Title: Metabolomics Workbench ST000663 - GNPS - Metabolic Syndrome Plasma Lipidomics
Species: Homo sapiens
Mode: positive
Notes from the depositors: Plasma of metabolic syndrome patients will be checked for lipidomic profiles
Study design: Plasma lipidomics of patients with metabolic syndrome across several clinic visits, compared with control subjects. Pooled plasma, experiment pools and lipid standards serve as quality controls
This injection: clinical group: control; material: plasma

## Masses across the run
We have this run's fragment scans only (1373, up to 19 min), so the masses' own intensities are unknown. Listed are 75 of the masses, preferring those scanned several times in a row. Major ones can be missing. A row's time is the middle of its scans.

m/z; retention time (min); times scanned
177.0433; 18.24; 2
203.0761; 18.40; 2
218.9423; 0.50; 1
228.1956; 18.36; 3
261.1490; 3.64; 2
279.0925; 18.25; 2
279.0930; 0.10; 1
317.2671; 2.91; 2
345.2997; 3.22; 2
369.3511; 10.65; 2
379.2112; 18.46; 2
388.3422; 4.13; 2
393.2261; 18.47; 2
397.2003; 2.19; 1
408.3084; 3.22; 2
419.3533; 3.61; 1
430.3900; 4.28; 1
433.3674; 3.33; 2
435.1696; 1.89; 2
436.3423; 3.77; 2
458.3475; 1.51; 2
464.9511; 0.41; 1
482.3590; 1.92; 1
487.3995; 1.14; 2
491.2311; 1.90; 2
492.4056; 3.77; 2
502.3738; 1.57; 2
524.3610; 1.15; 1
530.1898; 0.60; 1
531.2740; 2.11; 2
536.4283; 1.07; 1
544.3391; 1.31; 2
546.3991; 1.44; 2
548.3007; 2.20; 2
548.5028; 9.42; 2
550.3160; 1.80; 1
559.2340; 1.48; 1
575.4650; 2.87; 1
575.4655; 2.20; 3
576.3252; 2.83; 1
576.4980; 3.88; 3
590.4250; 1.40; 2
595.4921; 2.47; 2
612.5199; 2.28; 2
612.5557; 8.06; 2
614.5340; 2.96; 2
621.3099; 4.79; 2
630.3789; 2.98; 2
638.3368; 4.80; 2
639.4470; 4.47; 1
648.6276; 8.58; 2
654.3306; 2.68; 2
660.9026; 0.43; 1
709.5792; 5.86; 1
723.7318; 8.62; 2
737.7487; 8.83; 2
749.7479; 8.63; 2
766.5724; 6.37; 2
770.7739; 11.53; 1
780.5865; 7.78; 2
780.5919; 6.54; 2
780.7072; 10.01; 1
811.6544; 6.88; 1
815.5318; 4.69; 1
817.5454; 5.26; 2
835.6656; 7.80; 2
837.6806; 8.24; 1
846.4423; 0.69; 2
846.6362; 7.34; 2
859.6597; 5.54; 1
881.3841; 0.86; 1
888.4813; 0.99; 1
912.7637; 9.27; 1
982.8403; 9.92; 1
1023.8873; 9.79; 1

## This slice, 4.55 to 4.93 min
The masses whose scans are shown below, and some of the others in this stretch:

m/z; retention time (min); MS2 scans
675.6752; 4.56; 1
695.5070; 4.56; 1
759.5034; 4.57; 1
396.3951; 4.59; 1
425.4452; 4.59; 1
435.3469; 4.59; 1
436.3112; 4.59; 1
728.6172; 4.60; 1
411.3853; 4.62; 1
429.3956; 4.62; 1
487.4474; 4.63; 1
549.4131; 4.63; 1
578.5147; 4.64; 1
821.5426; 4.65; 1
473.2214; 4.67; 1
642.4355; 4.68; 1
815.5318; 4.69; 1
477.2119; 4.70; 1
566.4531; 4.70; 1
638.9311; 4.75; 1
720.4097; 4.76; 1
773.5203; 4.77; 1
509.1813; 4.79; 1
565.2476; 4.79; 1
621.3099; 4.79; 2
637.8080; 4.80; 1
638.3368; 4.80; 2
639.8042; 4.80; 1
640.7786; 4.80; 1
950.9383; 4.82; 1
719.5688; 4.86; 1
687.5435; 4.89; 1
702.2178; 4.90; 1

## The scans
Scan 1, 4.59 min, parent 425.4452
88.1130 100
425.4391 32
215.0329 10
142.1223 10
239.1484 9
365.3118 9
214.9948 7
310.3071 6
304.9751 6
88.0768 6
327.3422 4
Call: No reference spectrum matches. Formula candidates: C27H57N2O+ 0.24. Low-mass fragments fit 88.1130 C5H14N+, 88.0768 C4H10NO+.

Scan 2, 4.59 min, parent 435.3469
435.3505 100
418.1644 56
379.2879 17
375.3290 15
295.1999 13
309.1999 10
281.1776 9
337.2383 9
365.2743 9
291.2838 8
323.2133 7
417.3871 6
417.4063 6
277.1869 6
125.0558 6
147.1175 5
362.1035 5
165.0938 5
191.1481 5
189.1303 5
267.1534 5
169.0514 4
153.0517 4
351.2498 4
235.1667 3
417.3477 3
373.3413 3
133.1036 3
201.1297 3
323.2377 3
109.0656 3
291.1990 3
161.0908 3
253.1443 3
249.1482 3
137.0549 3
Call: Ion formula probably C27H47O4+. A better scan would help confirm this.

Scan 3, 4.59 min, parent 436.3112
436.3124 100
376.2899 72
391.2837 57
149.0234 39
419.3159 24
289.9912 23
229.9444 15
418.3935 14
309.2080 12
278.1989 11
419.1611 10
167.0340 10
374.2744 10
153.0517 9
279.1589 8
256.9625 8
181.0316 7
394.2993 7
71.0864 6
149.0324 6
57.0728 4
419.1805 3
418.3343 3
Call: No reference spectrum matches. No formula scored well. Neutral losses: C2H4O2 to 376.2899. Low-mass fragments fit 71.0864 C5H11+.

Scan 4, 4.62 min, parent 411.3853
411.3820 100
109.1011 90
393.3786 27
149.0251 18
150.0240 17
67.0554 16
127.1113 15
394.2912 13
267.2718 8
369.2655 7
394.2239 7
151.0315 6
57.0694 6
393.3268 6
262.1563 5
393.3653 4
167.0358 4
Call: Ion formula probably C26H51O3+. A better scan would help confirm this.
Fragment ions: 57.0694 = C4H9+ | 67.0554 = C5H7+ | 109.1011 = C8H13+ | 127.1113 = C8H15O+ | 411.3820 = precursor

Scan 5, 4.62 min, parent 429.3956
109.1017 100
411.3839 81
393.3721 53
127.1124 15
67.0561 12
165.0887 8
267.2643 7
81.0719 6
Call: Likely formula C26H52O4 ([M+H]+, ion C26H53O4+). Likely class: Fatty Acyls.
Fragment ions: 109.1017 = C8H13+ | 127.1124 = C8H15O+ | 393.3721 = C26H49O2+ loss of 2 H2O | 411.3839 = C26H51O3+ loss of H2O

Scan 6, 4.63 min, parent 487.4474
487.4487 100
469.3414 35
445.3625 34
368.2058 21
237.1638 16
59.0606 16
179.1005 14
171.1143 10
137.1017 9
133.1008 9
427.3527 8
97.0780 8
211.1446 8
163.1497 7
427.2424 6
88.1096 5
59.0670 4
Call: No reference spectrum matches. No formula scored well. Low-mass fragments fit 133.1008 C10H13+, 59.0606 C2H7N2+.

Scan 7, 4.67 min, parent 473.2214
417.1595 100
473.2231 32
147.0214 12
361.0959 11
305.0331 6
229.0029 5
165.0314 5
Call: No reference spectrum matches. Formula candidates: C23H39O6P2+ 0.28. Neutral losses: C4H8 to 417.1595.

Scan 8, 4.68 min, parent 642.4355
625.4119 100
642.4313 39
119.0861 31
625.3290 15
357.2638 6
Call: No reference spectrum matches. No formula scored well. Neutral losses: NH3 to 625.4119. Low-mass fragments fit 119.0861 C9H11+.

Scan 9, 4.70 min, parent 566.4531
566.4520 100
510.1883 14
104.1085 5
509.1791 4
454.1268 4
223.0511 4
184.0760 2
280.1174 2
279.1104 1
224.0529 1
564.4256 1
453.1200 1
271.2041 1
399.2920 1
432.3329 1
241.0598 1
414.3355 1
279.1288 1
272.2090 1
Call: Ion formula probably C30H65NO6P+.

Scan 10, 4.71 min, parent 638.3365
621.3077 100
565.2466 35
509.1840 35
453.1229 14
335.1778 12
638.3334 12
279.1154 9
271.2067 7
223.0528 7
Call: Ion formula probably C33H54NO7P2+.
Fragment ions: 223.0528 = C11H12O3P+ | 271.2067 = C19H27O+ | 279.1154 = C15H20O3P+ | 453.1229 = C21H27O7P2+ loss of C12H27N | 509.1840 = C25H35O7P2+ loss of C8H19N | 565.2466 = C29H43O7P2+ loss of C4H11N | 621.3077 = C33H51O7P2+ loss of NH3 | 638.3334 = precursor
Structure candidates for C33H50O7P2 [M+NH4]+, most likely first: CC(C)(C)c1ccc(OP2OCC3(CO2)COP(=O)(Oc2ccc(C(C)(C)C)cc2C(C)(C)C)OC3)c(C(C)(C)C)c1 (0.39) | something else (0.61)

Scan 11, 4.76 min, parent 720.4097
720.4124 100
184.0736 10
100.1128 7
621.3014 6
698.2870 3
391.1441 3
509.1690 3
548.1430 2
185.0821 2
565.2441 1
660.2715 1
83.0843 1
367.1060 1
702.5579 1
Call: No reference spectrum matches. Formula candidates: C35H63NO12P+ 0.09. Low-mass fragments fit 100.1128 C6H14N+.

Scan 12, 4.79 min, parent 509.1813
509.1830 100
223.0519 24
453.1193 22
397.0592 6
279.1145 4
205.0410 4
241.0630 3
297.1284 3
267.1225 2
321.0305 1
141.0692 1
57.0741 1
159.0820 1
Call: Reads as metal adduct ion.

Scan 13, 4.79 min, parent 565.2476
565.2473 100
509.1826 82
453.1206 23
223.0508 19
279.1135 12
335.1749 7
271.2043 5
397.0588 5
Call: Ion formula probably C29H43O7P2+.
Fragment ions: 271.2043 = C19H27O+ | 335.1749 = C12H33O6P2+ | 397.0588 = C17H19O7P2+ loss of C12H24 | 453.1206 = C21H27O7P2+ loss of C8H16 | 509.1826 = C25H35O7P2+ loss of C4H8 | 565.2473 = precursor

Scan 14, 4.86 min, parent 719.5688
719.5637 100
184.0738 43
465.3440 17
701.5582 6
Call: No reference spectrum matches. Formula candidates: C39H80N2O7P+ 0.48. Neutral losses: H2O to 701.5582.

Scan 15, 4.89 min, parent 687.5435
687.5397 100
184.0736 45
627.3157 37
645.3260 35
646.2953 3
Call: sphingomyelin; SM 33:2;O2; C38H75N2O6P; [M+H]+.
Fragment ions: 184.0736 = C5H15NO4P+ | 687.5397 = precursor

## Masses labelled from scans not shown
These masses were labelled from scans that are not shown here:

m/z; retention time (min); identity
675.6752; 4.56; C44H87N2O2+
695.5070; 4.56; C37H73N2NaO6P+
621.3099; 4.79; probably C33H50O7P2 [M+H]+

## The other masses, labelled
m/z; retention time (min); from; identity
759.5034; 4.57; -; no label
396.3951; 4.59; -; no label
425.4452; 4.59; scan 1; no label
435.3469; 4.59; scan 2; tentatively C27H47O4+
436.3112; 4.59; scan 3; no label
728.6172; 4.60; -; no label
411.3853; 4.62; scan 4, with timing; probably [M+H-H2O]+ of the molecule that gives 429.3956 (C26H52O4)
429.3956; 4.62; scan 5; probably C26H52O4 [M+H]+
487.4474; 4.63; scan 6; no label
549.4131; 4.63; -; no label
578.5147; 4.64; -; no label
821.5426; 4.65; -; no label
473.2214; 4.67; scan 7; no label
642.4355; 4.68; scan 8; no label
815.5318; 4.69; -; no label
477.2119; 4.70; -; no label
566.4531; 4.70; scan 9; tentatively C30H65NO6P+
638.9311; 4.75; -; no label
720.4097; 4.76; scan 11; no label
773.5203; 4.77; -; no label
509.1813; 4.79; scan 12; probably a metal adduct ion
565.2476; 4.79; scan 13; tentatively C29H43O7P2+
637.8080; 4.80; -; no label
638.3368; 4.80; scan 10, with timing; probably [M+NH4]+ of the molecule that gives 621.3099 (C33H50O7P2)
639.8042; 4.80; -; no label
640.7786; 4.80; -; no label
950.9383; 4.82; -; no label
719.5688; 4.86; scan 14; no label
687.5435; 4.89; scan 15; SM 33:2;O2, C38H75N2O6P [M+H]+
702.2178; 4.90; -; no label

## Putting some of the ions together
- At 4.62 min, 2 masses probably come from one molecule, C26H52O4: 429.3956 [M+H]+ and 411.3853 [M+H-H2O]+.
- At 4.79 min, 2 masses probably come from one molecule, C33H50O7P2: 621.3099 [M+H]+ and 638.3368 [M+NH4]+.